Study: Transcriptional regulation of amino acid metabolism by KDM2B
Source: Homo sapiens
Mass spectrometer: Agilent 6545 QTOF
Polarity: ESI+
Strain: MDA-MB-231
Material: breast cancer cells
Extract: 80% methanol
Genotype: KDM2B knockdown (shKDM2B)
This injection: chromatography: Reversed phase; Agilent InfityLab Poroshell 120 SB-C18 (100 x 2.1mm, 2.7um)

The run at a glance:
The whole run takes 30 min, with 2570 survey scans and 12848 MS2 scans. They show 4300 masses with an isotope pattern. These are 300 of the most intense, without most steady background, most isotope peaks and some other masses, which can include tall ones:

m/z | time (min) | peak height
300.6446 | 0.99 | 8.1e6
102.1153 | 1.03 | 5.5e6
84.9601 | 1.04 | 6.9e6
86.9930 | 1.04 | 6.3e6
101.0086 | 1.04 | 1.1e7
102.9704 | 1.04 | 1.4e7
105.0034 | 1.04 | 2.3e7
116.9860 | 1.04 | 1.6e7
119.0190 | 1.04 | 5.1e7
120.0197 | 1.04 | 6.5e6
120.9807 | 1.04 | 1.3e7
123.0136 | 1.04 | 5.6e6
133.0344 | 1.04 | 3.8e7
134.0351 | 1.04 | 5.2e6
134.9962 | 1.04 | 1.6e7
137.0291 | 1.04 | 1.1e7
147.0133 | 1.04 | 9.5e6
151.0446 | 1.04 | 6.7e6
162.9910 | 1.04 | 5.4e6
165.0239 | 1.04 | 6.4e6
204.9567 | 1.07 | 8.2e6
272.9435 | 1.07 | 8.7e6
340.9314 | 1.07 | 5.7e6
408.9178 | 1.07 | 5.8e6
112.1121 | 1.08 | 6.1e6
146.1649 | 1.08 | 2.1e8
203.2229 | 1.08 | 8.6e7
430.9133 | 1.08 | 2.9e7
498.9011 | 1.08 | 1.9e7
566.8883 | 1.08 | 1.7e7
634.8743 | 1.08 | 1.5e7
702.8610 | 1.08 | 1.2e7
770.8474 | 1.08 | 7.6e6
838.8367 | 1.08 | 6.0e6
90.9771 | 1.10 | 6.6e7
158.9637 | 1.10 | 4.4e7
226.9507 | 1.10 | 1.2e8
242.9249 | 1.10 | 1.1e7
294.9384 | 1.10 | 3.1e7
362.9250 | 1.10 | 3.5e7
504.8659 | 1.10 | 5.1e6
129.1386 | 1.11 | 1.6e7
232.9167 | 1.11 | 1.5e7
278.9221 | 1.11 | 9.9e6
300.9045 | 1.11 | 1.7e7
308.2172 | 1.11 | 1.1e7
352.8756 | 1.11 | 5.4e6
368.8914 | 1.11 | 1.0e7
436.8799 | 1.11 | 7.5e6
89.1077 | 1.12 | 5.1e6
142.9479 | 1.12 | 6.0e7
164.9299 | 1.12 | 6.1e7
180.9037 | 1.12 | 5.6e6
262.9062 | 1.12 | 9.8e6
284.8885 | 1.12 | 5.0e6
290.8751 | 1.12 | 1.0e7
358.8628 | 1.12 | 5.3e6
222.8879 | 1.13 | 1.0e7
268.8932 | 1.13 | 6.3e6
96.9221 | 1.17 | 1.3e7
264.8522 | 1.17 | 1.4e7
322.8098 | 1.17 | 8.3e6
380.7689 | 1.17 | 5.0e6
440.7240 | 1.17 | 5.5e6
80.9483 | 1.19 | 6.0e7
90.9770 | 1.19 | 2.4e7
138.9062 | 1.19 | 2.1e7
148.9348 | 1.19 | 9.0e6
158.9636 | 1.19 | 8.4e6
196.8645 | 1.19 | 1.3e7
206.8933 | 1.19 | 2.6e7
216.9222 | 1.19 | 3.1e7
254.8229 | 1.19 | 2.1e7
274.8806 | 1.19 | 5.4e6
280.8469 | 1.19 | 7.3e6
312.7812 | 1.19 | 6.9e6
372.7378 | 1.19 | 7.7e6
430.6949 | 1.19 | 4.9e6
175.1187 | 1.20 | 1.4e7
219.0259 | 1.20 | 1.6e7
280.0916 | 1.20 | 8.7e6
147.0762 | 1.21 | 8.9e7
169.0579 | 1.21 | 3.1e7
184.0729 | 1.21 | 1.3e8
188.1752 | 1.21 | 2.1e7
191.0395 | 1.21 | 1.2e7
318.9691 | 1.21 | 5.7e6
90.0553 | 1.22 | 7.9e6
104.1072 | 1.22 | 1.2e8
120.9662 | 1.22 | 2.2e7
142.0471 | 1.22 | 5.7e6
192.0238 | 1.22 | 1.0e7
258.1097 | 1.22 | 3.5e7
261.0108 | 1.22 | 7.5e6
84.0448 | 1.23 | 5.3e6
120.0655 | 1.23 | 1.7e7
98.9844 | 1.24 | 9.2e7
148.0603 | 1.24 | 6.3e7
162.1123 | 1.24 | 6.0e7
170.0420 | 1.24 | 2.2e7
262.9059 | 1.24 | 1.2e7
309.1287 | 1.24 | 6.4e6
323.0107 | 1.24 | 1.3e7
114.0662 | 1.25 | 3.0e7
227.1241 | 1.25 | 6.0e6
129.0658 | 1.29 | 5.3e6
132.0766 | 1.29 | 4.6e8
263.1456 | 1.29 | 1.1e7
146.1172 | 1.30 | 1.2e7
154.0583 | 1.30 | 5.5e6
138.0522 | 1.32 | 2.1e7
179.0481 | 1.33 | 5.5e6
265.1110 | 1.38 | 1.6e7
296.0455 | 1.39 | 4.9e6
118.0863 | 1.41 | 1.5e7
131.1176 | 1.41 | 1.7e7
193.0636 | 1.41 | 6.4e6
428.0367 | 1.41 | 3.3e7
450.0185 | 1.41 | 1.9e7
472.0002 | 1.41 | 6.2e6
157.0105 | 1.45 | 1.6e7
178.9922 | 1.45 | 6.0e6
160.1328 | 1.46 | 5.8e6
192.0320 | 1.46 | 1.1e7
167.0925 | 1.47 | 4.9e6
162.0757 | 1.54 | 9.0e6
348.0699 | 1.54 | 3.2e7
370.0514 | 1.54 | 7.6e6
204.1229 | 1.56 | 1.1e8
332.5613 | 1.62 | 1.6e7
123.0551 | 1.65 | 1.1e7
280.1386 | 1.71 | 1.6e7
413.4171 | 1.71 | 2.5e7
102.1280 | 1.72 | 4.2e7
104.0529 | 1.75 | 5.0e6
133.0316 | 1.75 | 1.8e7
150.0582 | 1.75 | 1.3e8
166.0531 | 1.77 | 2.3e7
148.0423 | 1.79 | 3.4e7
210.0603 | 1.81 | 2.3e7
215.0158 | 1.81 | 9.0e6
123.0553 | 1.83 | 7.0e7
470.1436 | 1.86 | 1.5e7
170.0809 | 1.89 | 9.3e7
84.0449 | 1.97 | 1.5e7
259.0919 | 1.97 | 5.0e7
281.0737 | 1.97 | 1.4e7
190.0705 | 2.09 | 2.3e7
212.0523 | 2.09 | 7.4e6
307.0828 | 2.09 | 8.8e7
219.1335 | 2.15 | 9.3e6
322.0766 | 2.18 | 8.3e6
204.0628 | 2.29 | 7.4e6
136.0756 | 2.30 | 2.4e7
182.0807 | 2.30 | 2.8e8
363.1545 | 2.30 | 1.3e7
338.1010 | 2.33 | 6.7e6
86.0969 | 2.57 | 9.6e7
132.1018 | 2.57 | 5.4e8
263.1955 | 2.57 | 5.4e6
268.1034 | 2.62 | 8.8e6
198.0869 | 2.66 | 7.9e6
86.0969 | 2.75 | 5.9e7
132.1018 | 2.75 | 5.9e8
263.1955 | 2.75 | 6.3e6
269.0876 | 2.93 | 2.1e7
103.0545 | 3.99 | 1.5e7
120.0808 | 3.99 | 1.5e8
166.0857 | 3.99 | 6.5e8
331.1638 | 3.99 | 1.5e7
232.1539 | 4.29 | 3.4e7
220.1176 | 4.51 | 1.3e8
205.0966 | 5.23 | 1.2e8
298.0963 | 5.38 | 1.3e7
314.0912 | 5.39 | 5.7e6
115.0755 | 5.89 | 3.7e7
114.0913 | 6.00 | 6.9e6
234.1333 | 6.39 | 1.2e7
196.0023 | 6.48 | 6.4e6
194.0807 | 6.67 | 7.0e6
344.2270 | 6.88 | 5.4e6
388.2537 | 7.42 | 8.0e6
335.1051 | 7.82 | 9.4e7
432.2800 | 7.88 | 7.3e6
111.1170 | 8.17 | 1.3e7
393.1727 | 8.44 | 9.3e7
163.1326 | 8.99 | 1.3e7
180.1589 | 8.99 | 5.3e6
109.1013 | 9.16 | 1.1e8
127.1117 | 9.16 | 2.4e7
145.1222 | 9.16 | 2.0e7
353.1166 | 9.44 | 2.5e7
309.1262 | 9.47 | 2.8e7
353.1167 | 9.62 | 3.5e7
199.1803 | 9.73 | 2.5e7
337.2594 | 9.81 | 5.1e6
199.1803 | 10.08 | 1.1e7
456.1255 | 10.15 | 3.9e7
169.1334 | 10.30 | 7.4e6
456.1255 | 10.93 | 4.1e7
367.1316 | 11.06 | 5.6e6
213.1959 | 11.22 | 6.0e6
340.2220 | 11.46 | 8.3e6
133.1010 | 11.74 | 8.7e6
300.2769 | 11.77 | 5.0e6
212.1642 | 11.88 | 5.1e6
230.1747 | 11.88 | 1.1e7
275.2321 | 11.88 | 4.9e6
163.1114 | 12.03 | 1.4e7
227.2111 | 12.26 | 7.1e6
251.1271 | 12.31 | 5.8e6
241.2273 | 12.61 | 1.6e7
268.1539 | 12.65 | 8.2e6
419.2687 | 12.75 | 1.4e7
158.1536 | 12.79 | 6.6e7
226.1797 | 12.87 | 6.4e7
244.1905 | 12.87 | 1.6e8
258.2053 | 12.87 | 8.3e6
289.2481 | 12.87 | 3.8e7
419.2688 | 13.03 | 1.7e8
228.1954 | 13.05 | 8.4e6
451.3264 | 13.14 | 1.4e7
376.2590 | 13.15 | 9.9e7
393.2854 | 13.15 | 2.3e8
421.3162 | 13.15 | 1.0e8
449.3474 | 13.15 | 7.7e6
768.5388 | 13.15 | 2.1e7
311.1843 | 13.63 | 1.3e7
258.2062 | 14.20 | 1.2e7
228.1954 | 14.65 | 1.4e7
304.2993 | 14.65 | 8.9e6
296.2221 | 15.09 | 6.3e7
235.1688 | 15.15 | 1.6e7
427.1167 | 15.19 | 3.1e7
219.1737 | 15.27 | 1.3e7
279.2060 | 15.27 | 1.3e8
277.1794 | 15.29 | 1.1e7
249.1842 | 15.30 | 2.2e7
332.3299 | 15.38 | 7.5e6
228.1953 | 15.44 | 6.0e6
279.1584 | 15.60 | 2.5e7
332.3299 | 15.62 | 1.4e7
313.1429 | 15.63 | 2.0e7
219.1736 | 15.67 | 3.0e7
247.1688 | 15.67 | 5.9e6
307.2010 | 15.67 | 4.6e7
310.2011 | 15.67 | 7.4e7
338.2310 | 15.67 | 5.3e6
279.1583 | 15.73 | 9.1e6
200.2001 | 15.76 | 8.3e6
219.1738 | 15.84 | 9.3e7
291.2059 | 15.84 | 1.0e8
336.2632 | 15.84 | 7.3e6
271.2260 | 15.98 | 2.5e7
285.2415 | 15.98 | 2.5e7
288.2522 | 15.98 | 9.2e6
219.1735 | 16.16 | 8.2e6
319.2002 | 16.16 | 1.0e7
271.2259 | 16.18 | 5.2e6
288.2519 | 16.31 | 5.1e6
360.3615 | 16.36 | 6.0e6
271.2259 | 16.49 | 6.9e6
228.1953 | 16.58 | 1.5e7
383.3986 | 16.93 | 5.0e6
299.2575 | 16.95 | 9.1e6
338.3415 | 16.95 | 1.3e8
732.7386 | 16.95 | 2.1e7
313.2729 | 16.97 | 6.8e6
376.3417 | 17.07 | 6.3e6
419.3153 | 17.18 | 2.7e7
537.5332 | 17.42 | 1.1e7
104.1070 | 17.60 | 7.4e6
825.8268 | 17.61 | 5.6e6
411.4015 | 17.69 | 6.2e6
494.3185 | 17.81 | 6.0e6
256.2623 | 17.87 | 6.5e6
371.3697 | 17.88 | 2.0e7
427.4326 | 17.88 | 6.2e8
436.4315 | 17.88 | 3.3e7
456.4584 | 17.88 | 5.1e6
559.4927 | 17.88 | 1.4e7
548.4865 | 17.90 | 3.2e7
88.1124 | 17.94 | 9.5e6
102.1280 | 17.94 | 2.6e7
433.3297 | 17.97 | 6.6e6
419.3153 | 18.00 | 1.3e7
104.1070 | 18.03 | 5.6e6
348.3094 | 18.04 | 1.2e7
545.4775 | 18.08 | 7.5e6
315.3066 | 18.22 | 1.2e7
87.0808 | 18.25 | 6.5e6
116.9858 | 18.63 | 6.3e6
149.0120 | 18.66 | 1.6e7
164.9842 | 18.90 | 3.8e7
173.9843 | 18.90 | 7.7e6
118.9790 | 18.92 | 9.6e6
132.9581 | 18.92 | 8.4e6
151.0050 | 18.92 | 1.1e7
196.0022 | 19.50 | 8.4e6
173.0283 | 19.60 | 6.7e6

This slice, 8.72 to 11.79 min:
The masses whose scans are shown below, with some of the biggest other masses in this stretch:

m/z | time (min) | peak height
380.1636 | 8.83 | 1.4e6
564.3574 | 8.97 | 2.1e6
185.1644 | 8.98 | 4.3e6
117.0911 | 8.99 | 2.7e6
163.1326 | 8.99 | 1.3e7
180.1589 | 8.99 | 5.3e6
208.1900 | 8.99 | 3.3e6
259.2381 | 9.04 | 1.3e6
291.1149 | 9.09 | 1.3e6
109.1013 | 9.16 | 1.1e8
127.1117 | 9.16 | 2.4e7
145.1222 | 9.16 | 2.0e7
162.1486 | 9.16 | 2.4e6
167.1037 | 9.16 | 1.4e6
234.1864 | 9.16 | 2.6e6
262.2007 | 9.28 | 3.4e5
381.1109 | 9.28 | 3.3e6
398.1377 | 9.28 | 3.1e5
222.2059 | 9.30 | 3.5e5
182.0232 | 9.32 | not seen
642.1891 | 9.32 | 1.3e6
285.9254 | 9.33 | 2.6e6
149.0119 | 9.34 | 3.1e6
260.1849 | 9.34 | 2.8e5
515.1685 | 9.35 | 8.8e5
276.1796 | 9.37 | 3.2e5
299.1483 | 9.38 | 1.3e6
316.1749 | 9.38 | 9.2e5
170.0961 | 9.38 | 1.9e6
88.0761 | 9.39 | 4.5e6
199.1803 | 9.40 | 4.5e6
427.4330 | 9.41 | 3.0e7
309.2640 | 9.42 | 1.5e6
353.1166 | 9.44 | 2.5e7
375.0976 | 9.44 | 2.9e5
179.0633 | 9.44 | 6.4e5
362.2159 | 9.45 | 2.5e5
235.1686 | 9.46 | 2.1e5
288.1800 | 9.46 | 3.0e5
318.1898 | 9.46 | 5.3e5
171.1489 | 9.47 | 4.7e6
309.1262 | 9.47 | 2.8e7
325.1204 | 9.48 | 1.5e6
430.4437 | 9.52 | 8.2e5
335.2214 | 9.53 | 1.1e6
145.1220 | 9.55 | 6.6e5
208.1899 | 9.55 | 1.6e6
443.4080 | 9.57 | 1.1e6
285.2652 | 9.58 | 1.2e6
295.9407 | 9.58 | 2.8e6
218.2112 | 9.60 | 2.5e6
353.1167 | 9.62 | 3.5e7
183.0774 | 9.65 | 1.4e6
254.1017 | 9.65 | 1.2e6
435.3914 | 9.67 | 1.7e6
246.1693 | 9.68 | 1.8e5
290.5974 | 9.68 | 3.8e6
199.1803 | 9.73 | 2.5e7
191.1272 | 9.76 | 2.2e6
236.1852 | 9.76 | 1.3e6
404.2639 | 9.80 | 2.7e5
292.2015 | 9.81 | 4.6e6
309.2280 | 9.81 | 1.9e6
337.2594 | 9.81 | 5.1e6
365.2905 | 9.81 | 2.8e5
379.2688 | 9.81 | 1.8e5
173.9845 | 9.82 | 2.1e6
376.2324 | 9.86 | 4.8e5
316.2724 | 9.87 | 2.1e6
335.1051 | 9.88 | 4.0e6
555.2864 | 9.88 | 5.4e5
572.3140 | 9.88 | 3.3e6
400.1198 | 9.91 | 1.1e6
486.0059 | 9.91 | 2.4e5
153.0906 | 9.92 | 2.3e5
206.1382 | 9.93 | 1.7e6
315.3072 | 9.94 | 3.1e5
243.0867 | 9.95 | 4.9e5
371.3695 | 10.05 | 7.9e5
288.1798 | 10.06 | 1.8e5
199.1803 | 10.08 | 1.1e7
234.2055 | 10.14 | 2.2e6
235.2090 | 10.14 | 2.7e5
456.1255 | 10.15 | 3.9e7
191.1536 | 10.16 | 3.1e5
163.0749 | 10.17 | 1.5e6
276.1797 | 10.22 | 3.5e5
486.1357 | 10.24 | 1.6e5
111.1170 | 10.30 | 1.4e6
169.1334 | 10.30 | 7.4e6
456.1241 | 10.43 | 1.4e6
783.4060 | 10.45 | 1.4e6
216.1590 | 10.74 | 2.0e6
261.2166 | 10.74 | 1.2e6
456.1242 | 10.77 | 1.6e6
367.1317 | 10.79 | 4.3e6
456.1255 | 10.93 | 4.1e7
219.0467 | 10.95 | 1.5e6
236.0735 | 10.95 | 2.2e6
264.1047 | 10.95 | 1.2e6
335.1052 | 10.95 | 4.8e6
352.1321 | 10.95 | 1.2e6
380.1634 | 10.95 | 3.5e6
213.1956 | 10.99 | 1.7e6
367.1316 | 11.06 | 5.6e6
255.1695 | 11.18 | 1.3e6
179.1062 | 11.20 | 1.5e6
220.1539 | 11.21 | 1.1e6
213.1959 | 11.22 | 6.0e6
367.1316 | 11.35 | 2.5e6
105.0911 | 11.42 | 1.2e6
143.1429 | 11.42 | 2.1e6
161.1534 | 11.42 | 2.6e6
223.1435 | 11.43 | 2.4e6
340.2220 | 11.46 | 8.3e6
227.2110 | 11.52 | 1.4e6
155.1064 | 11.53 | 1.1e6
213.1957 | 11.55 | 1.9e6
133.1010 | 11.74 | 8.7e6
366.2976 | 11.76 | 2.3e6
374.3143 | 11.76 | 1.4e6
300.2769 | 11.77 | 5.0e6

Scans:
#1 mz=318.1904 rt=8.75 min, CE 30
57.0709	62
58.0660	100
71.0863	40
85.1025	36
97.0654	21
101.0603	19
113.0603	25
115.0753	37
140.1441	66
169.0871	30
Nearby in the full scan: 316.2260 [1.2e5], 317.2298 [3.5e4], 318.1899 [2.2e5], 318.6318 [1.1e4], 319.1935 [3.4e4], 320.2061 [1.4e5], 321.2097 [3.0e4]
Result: Fragment formulas: 169.0871 C9H13O3+, 115.0753 C6H11O2+, 113.0603 C6H9O2+, 97.0654 C6H9O+, 71.0863 C5H11+, 57.0709 C4H9+. Best ion formula, uncertain: C15H28NO6+.

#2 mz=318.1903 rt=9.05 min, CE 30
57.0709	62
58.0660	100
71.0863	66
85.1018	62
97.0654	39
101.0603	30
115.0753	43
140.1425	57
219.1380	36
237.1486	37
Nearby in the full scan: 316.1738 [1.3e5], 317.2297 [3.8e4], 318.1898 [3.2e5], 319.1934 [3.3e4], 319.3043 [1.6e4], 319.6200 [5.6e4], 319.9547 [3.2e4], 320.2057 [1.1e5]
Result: Peaks explained: 115.0753 C6H11O2+, 97.0654 C6H9O+, 85.1018 C6H13+, 71.0863 C5H11+, 58.0660 C3H8N+, 57.0709 C4H9+. Best ion formula, uncertain: C15H28NO6+.

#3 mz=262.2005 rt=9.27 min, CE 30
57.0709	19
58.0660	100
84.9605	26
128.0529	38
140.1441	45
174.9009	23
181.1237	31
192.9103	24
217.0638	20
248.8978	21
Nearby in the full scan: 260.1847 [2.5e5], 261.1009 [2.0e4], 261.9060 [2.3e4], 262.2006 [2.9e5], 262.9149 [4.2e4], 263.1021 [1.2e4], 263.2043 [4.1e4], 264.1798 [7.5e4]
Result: Best ion formula, uncertain: C13H28NO4+.

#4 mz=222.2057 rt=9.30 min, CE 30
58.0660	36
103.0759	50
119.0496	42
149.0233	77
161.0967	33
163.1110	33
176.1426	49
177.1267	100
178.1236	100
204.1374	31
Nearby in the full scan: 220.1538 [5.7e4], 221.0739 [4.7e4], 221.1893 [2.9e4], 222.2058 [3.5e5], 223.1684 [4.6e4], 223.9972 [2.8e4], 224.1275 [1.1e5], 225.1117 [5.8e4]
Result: Unassigned.

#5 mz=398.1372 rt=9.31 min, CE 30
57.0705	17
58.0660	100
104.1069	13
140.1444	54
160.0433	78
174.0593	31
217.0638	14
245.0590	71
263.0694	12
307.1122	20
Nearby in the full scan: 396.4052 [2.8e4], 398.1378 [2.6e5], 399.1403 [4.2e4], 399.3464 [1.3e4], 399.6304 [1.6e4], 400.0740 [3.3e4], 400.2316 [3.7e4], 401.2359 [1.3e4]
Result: Best ion formula, uncertain: C17H24N3O6S+. This ion alone may not settle the call.

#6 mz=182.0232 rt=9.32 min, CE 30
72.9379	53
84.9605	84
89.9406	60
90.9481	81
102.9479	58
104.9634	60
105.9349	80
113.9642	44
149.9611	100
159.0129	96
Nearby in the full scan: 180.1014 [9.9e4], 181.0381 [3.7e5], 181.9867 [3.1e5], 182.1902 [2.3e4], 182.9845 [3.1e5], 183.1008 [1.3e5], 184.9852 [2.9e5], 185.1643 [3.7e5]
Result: Reads as inorganic or metal-containing ion.

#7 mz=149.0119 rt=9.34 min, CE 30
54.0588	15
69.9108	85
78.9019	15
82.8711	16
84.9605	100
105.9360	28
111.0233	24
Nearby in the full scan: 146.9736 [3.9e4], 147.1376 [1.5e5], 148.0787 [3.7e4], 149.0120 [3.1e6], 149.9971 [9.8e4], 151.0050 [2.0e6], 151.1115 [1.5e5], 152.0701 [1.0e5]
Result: Reads as inorganic or metal-containing ion.

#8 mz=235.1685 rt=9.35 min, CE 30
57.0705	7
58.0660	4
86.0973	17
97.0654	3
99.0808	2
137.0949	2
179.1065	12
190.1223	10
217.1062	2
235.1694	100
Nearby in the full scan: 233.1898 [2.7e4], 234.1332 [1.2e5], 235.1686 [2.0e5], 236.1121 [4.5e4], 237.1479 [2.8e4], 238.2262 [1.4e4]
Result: Losses from the precursor: C4H8 to 179.1065. Small ions: 99.0808 C6H11O+, 97.0654 C6H9O+, 57.0705 C4H9+.

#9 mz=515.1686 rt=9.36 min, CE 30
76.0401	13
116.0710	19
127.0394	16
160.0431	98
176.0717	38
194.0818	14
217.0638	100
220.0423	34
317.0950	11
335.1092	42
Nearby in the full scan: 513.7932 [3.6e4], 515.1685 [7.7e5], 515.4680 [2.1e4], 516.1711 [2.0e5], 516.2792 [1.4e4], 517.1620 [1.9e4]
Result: Small ions: 127.0394 C6H7O3+, 116.0710 C5H10NO2+, 76.0401 C2H6NO2+.

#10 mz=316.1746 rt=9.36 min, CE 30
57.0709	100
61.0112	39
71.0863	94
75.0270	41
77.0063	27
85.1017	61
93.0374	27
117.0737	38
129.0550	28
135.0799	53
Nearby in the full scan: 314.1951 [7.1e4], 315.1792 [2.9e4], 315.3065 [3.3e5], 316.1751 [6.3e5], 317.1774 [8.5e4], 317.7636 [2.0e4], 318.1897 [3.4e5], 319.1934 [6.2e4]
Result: C15H26NO6+; most likely C15H22O6 as [M+NH4]+. No structure assigned.

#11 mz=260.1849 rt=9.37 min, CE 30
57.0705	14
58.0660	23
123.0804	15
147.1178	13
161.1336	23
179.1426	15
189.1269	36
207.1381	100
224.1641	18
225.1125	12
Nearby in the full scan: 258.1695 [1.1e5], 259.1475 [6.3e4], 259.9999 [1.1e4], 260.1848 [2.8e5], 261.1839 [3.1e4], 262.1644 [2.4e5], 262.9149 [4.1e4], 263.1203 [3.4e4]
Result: Fragments: 207.1381 C13H19O2+, 161.1336 C12H17+, 147.1178 C11H15+, 123.0804 C8H11O+, 57.0705 C4H9+. Best ion formula, uncertain: C13H26NO4+.

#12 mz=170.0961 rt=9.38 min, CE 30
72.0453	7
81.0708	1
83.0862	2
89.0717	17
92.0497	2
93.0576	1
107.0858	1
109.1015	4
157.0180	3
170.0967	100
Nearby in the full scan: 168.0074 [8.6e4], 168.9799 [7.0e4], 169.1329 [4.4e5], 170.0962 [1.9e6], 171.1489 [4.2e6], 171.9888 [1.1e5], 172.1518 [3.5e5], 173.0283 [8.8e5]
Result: Ion formula C12H12N+; adduct and structure open.

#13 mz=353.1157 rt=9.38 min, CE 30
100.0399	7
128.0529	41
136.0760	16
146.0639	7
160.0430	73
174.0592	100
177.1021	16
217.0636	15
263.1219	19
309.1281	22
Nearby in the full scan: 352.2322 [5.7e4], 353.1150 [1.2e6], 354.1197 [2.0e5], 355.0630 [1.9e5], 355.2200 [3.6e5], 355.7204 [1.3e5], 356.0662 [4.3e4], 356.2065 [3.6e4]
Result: Tentatively Benzylpenicilloic acid, CC1(C)SC(C(NC(=O)Cc2ccccc2)C(=O)O)NC1C(=O)O (C16H20N2O5S, [M+H]+).
Chance of each structure for C16H20N2O5S [M+H]+:
69% Benzylpenicilloic acid, CC1(C)SC(C(NC(=O)Cc2ccccc2)C(=O)O)NC1C(=O)O
7% CC1(C)C(C(=O)O)N2C(=O)C(NC(=O)Cc3ccccc3)C2[SH]1O
24% other

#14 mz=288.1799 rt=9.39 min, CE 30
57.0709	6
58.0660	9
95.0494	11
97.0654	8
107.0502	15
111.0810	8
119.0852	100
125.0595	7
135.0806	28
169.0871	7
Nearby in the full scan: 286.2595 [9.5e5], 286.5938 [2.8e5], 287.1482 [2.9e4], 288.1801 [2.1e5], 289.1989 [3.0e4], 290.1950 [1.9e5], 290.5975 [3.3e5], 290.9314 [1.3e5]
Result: Assigned ions: 135.0806 C9H11O+, 119.0852 C9H11+. C14H26NO5+; most likely C14H22O5 as [M+NH4]+. No structure assigned.

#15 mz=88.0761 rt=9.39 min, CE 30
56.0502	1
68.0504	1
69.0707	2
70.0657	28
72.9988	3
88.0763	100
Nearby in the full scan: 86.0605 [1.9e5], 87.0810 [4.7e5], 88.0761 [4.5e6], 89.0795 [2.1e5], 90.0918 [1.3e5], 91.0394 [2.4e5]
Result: Ion formula C4H10NO+; adduct and structure open.
Chance of each structure:
28% Diethanolamine, OCCNCCO as [M+H-H2O]+
5% 1,2-dimethylaziridin-2-ol, CN1CC1(C)O as [M+H]+
4% 2-(1-Aziridinyl)ethanol, OCCN1CC1 as [M+H]+
63% other

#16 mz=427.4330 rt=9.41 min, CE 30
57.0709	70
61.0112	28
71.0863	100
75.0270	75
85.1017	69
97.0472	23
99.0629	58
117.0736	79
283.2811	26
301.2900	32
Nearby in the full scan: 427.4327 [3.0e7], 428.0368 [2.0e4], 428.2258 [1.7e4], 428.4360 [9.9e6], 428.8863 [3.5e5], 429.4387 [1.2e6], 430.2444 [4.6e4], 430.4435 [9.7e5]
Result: Small ions: 85.1017 C6H13+, 71.0863 C5H11+.

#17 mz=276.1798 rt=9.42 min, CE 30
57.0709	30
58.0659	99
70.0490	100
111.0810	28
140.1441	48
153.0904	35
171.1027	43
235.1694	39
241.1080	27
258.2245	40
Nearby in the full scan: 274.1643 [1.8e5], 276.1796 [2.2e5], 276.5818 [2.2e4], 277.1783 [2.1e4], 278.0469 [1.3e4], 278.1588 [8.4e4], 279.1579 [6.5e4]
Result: Best ion formula, uncertain: C13H26NO5+. This scan alone may not settle the call.

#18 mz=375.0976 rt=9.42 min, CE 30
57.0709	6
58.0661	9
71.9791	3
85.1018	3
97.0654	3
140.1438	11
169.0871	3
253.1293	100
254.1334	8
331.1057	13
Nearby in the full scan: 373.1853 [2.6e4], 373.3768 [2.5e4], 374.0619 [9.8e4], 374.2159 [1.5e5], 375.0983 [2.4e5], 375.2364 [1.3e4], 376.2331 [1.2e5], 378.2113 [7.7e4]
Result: Elutes with scan 13, and together they fit one molecule, C16H20N2O5S, as [M+H]+ there and [M+Na]+ here. So this ion is probably C16H20N2NaO5S+.

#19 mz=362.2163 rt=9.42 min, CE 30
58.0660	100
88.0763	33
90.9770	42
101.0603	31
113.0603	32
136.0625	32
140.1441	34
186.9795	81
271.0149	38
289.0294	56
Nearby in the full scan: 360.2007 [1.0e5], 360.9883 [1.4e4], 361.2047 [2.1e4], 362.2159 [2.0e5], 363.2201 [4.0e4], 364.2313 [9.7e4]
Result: Best ion formula, uncertain: C17H32NO7+. This scan alone may not settle the call. Some main peaks are unassigned, so the spectrum may be mixed.

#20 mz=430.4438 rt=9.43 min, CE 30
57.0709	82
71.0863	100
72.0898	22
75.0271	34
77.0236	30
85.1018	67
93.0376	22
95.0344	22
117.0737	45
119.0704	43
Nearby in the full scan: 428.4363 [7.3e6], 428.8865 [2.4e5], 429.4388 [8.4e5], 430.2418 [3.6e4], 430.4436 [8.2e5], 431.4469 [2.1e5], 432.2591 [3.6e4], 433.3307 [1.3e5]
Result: Small ions: 119.0704 C5H11O3+, 85.1018 C6H13+, 77.0236 C2H5O3+, 71.0863 C5H11+.

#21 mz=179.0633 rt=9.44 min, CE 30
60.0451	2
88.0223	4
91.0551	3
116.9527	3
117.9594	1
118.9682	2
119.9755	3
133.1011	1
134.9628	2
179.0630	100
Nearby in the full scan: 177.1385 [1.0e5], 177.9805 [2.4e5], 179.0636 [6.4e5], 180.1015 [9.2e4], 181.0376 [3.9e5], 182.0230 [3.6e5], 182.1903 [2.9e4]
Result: Reads as inorganic or metal-containing ion. This scan alone may not settle the call.

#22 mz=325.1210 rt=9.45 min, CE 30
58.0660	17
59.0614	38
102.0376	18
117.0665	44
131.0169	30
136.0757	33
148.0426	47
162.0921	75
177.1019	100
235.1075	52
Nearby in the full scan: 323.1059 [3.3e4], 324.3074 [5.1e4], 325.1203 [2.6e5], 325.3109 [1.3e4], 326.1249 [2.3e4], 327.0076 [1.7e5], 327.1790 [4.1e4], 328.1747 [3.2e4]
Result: Small ions: 136.0757 C8H10NO+, 117.0665 C4H9N2O2+. Possible markers: 136.0757 (tyrosine immonium).

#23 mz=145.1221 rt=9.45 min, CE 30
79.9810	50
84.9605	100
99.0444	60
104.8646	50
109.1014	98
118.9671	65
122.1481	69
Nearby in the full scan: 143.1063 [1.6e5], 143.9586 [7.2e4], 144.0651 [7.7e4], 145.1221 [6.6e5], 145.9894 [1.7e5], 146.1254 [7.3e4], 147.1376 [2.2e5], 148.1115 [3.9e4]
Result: C8H17O2+; most likely C8H16O2 as [M+H]+. No structure assigned. Some main peaks are unassigned, so the spectrum may be mixed.

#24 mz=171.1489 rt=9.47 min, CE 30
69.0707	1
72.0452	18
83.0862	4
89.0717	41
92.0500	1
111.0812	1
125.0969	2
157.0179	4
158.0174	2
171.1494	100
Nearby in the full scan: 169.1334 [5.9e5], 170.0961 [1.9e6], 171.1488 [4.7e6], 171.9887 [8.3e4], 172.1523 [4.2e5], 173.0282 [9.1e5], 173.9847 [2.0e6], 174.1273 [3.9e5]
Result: Tentatively 3-Cyclohexyl-1,1-dimethylurea, CN(C)C(=O)NC1CCCCC1 (C9H18N2O, [M+H]+).
Chance of each structure for C9H18N2O [M+H]+:
65% 3-Cyclohexyl-1,1-dimethylurea, CN(C)C(=O)NC1CCCCC1
35% other

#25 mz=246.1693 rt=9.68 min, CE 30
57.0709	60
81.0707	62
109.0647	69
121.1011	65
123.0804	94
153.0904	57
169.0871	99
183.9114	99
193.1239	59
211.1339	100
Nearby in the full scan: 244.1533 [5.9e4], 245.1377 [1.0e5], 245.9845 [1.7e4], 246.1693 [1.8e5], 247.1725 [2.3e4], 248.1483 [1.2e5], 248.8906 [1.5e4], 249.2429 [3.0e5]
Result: Assigned ions: 211.1339 C12H19O3+, 169.0871 C9H13O3+, 123.0804 C8H11O+. Best ion formula, uncertain: C12H24NO4+.

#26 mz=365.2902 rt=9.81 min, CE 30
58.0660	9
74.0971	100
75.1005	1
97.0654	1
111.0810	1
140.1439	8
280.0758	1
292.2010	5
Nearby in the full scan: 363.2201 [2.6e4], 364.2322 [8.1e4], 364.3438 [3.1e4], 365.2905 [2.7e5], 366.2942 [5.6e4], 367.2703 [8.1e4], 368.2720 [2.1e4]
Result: Ranked ion formulas (unconfirmed): C20H37N4O2+ 0.75. If right, neutral C20H36N4O2, [M+H]+. Assuming C20H37N4O2+: peaks explained: 74.0971 C4H12N+, 58.0660 C3H8N+.

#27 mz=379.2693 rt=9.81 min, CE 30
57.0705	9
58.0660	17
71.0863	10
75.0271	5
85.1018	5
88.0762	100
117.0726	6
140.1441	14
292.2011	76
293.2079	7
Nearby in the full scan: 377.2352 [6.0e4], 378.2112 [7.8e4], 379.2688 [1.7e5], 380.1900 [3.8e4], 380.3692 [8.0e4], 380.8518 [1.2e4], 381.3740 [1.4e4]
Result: Small ions: 140.1441 C9H18N+, 88.0762 C4H10NO+, 71.0863 C5H11+, 57.0705 C4H9+.

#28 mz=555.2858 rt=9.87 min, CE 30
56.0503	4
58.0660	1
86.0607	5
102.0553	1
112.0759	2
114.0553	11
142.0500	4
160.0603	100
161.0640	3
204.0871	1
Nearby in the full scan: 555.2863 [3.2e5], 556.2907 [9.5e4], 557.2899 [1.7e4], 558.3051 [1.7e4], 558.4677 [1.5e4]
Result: Fragments: 160.0603 C6H10NO4+, 114.0553 C5H8NO2+. Tentatively [N-]=[N+]=NCCOCCOCCOCCOCCOCCOCCOCCOCCNC(=O)COCC(=O)O (C22H42N4O12, [M+H]+).
Chance of each structure for C22H42N4O12 [M+H]+:
64% [N-]=[N+]=NCCOCCOCCOCCOCCOCCOCCOCCOCCNC(=O)COCC(=O)O
36% other

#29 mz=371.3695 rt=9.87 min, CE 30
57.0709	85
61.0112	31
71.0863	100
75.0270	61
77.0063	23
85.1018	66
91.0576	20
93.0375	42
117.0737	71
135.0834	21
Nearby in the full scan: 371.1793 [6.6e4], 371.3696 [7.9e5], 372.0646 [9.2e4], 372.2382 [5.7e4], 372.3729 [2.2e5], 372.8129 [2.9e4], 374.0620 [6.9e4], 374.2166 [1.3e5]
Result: Small ions: 85.1018 C6H13+, 71.0863 C5H11+.

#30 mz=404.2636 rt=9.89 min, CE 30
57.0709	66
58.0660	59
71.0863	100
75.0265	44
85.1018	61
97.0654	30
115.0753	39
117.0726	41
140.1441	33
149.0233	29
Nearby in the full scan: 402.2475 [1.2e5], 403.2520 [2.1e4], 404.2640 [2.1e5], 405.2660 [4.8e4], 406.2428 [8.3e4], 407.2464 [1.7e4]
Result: Best ion formula, uncertain: C20H38NO7+. This scan alone may not settle the call.

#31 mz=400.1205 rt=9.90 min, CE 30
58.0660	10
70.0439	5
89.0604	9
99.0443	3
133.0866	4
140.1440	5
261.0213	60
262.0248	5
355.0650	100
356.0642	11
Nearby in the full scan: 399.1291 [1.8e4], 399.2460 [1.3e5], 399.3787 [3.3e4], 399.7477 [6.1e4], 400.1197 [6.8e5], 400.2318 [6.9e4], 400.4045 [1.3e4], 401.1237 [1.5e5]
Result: Losses from the precursor: C2H7N to 355.0650. Small ions: 89.0604 C4H9O2+.

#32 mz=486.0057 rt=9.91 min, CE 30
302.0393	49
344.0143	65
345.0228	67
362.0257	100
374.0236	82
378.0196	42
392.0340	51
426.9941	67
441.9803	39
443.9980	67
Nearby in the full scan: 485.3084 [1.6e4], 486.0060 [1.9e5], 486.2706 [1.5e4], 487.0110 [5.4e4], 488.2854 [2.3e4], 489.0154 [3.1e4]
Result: Losses from the precursor: C2H2O to 443.9980.

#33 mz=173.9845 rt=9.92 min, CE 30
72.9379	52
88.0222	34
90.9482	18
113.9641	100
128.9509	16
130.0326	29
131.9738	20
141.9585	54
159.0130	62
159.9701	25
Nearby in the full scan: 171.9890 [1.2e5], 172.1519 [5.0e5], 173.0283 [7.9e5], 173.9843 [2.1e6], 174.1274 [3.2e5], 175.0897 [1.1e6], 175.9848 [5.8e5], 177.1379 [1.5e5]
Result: Reads as inorganic or metal-containing ion.

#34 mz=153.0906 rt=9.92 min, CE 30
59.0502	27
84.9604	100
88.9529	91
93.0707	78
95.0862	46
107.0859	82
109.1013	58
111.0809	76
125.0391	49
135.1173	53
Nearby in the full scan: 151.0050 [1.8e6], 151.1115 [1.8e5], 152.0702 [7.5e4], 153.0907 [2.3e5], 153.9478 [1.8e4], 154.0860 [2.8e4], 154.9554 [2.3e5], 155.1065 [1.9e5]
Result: C9H13O2+; most likely C9H12O2 as [M+H]+. No structure assigned.

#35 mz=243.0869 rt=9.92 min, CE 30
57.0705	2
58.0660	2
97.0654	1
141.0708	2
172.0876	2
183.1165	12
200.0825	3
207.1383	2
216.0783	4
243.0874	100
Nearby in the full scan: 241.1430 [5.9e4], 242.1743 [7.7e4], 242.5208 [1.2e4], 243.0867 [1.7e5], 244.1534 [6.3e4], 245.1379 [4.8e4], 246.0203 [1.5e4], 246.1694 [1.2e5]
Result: Fragment formulas: 216.0783 C11H10N3O2+, 200.0825 C11H10N3O+. Ion formula C12H11N4O2+; adduct and structure open.

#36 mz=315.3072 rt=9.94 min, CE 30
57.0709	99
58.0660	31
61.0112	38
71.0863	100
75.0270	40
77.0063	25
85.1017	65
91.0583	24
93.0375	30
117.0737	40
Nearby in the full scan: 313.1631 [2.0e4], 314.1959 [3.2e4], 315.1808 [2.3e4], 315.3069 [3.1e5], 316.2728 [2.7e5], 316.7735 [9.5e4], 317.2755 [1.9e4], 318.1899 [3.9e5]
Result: Small ions: 85.1017 C6H13+, 71.0863 C5H11+.

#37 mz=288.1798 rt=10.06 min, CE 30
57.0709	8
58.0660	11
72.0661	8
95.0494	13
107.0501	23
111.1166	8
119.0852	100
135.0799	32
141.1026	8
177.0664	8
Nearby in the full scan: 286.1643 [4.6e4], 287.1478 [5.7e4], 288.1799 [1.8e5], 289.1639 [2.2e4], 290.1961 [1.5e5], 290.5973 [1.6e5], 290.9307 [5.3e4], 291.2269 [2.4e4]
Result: C14H26NO5+; most likely C14H22O5 as [M+NH4]+. No structure assigned.

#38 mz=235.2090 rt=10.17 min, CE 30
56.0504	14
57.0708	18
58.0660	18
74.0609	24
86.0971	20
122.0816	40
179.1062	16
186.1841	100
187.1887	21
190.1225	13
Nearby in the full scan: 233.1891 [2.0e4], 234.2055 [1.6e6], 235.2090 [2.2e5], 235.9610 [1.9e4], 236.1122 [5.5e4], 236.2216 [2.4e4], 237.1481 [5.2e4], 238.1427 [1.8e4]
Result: Ion formula C12H28NO3+; adduct and structure open. What was isolated is the M+1 isotope of that ion.

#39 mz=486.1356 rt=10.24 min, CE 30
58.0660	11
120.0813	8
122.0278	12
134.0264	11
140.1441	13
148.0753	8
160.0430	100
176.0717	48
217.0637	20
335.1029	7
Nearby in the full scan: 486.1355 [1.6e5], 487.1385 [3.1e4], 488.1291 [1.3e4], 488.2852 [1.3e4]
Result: Small ions: 140.1441 C9H18N+, 120.0813 C8H10N+.

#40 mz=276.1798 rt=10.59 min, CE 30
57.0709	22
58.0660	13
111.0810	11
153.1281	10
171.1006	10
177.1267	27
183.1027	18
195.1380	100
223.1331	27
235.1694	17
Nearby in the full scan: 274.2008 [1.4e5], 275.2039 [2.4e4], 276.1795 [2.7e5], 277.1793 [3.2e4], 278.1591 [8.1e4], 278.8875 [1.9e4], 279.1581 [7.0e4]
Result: Peaks explained: 223.1331 C13H19O3+, 195.1380 C12H19O2+, 183.1027 C10H15O3+, 57.0709 C4H9+. C13H26NO5+; most likely C13H22O5 as [M+NH4]+. No structure assigned.

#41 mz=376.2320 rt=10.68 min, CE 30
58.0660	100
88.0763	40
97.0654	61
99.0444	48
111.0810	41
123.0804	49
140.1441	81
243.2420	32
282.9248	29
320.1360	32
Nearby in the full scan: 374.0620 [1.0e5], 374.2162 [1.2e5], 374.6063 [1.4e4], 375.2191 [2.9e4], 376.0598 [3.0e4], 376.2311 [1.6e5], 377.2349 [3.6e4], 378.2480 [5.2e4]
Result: Assigned product ions: 123.0804 C8H11O+, 97.0654 C6H9O+. Ion formula C18H34NO7+; adduct and structure open.

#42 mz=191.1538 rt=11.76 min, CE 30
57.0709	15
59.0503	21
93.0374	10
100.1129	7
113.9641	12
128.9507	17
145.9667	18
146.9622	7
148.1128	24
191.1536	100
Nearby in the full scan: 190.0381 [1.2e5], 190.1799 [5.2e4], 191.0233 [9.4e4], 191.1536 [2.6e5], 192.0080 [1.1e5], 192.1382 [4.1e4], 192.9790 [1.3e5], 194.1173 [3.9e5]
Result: Small ions: 148.1128 C10H14N+, 100.1129 C6H14N+.

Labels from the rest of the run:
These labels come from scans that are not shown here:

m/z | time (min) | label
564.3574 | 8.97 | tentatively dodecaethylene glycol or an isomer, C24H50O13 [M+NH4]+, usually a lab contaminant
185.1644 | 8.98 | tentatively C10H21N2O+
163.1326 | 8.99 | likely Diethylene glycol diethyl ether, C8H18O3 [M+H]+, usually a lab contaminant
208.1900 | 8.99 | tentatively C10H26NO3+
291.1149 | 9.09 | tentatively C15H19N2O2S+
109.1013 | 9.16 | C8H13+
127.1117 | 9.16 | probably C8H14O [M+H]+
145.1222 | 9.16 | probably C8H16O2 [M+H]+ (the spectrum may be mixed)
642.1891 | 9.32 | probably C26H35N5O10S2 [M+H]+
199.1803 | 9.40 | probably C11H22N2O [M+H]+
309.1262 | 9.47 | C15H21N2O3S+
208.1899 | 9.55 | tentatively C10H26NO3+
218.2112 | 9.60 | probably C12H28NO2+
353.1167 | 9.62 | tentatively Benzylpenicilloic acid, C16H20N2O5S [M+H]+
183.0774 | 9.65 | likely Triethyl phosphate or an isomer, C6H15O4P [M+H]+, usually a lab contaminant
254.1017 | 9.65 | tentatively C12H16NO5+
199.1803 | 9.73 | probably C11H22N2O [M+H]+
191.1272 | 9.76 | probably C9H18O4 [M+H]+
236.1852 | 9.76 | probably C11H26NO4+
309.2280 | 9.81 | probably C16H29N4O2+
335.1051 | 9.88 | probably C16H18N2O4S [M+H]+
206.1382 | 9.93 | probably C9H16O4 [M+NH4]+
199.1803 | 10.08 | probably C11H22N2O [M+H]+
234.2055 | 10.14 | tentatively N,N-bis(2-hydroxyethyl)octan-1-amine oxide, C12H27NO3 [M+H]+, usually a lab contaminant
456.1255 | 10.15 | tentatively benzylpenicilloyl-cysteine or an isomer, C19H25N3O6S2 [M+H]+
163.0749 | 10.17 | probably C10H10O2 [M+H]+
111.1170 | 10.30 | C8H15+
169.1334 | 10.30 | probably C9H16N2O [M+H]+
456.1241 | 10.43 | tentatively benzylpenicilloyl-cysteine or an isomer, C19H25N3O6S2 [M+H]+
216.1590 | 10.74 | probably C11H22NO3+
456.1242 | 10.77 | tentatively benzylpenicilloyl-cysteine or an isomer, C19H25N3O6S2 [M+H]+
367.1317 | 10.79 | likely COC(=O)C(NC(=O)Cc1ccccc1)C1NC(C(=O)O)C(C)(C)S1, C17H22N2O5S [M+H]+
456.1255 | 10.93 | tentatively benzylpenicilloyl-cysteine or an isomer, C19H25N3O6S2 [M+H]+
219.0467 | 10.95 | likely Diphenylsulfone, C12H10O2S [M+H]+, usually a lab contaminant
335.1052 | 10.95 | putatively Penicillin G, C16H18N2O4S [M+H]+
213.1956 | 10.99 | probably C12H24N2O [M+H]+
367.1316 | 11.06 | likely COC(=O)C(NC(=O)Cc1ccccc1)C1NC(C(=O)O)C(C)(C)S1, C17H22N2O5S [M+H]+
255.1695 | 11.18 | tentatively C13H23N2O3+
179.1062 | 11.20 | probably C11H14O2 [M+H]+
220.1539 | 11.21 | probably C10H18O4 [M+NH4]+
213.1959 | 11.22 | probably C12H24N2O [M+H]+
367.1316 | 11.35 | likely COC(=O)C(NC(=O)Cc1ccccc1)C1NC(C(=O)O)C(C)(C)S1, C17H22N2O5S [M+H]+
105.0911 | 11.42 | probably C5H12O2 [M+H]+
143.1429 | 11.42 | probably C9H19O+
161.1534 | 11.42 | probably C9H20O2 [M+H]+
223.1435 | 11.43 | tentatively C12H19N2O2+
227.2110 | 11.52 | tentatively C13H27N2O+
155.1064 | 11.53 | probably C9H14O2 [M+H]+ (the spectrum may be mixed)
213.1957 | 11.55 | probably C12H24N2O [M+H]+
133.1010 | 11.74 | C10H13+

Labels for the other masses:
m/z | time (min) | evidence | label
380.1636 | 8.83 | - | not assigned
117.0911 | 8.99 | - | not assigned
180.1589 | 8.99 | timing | probably [M+NH4]+ of the molecule that gives 163.1326 (likely Diethylene glycol diethyl ether), usually a lab contaminant
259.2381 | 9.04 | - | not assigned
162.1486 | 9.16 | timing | probably [M+NH4]+ of the molecule that gives 145.1222 (C8H16O2)
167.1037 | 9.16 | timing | probably [M+Na]+ of the molecule that gives 145.1222 (C8H16O2)
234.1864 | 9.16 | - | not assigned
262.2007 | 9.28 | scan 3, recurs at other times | tentatively C13H28NO4+ (perhaps background, or a peak's tail)
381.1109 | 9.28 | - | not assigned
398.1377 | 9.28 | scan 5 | tentatively C17H24N3O6S+
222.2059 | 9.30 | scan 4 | not assigned
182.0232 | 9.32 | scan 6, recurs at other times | probably an inorganic or metal-containing ion (not in the survey scan, so doubtful) (perhaps background, or a peak's tail)
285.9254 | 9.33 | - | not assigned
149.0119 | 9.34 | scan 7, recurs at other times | probably an inorganic or metal-containing ion (perhaps background, or a peak's tail)
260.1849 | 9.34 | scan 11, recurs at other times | tentatively C13H26NO4+ (perhaps background, or a peak's tail)
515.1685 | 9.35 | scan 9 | not assigned
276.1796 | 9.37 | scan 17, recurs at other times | tentatively C13H26NO5+ (perhaps background, or a peak's tail)
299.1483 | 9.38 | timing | probably [M+H]+ of the molecule that gives 316.1749 (C15H22O6)
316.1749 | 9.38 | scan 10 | probably C15H22O6 [M+NH4]+
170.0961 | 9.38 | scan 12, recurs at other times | probably C12H12N+ (perhaps background, or a peak's tail)
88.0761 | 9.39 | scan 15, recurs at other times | C4H10NO+ (perhaps background, or a peak's tail)
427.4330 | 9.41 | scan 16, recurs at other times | not assigned (perhaps background, or a peak's tail)
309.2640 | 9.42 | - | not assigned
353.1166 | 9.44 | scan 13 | tentatively Benzylpenicilloic acid, C16H20N2O5S [M+H]+
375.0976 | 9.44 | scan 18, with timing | probably [M+Na]+ of the molecule that gives 353.1166 (tentatively Benzylpenicilloic acid)
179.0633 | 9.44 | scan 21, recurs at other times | probably an inorganic or metal-containing ion (perhaps background, or a peak's tail)
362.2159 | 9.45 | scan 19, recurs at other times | tentatively C17H32NO7+ (the spectrum may be mixed) (perhaps background, or a peak's tail)
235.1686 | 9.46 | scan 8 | not assigned
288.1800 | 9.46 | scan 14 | probably C14H22O5 [M+NH4]+
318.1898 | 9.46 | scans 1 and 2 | tentatively C15H28NO6+
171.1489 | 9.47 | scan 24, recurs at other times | tentatively 3-Cyclohexyl-1,1-dimethylurea, C9H18N2O [M+H]+ (perhaps background, or a peak's tail)
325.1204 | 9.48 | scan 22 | not assigned
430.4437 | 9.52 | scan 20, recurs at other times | not assigned (perhaps background, or a peak's tail)
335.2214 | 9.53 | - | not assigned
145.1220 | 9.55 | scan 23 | probably C8H16O2 [M+H]+ (the spectrum may be mixed)
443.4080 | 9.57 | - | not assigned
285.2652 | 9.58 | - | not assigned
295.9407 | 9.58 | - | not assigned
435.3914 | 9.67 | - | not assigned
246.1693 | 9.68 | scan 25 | tentatively C12H24NO4+
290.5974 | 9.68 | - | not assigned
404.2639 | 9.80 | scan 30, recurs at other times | tentatively C20H38NO7+ (perhaps background, or a peak's tail)
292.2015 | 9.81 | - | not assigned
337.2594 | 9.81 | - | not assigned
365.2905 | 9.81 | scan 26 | not assigned
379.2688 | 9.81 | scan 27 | not assigned
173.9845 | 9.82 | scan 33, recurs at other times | probably an inorganic or metal-containing ion (perhaps background, or a peak's tail)
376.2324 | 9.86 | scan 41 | C18H34NO7+
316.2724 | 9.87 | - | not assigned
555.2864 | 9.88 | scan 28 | tentatively [N-]=[N+]=NCCOCCOCCOCCOCCOCCOCCOCCOCCNC(=O)COCC(=O)O, C22H42N4O12 [M+H]+, usually a lab contaminant
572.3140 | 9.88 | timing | probably [M+NH4]+ of the molecule that gives 555.2864 (C22H42N4O12), usually a lab contaminant
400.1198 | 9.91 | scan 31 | not assigned
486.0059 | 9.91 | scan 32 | not assigned
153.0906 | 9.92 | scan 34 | probably C9H12O2 [M+H]+
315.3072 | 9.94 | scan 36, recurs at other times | not assigned (perhaps background, or a peak's tail)
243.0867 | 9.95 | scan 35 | probably C12H11N4O2+
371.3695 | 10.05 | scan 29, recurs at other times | not assigned (perhaps background, or a peak's tail)
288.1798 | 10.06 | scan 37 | probably C14H22O5 [M+NH4]+
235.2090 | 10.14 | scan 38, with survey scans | probably an isotope peak of 234.2055
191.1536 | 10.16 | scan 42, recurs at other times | not assigned (perhaps background, or a peak's tail)
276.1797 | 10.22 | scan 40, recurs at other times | probably C13H22O5 [M+NH4]+ (perhaps background, or a peak's tail)
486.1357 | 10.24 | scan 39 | not assigned
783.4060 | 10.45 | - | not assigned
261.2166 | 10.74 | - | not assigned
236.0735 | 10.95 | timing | probably [M+NH4]+ of the molecule that gives 219.0467 (likely Diphenylsulfone), usually a lab contaminant
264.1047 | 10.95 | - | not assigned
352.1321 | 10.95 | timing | probably [M+NH4]+ of the molecule that gives 335.1052 (putatively Penicillin G)
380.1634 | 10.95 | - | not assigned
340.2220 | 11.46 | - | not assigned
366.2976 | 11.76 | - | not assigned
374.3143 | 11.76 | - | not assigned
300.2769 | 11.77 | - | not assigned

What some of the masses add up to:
- At 8.99 min, 2 masses probably come from one molecule, likely Diethylene glycol diethyl ether (C8H18O3), usually a lab contaminant: 163.1326 [M+H]+ and 180.1589 [M+NH4]+.
- At 9.16 min, 3 masses probably come from one molecule, C8H16O2: 145.1222 [M+H]+, 167.1037 [M+Na]+ and 162.1486 [M+NH4]+.
- At 9.38 min, 2 masses probably come from one molecule, C15H22O6: 316.1749 [M+NH4]+ and 299.1483 [M+H]+.
- At 9.44 min, 2 masses probably come from one molecule, tentatively Benzylpenicilloic acid (C16H20N2O5S): 353.1166 [M+H]+ and 375.0976 [M+Na]+.
- At 9.88 min, 2 masses probably come from one molecule, tentatively [N-]=[N+]=NCCOCCOCCOCCOCCOCCOCCOCCOCCNC(=O)COCC(=O)O (C22H42N4O12), usually a lab contaminant: 555.2864 [M+H]+ and 572.3140 [M+NH4]+.
- At 10.95 min, 2 masses probably come from one molecule, putatively Penicillin G (C16H18N2O4S): 335.1052 [M+H]+ and 352.1321 [M+NH4]+.
- At 10.95 min, 2 masses probably come from one molecule, likely Diphenylsulfone (C12H10O2S), usually a lab contaminant: 219.0467 [M+H]+ and 236.0735 [M+NH4]+.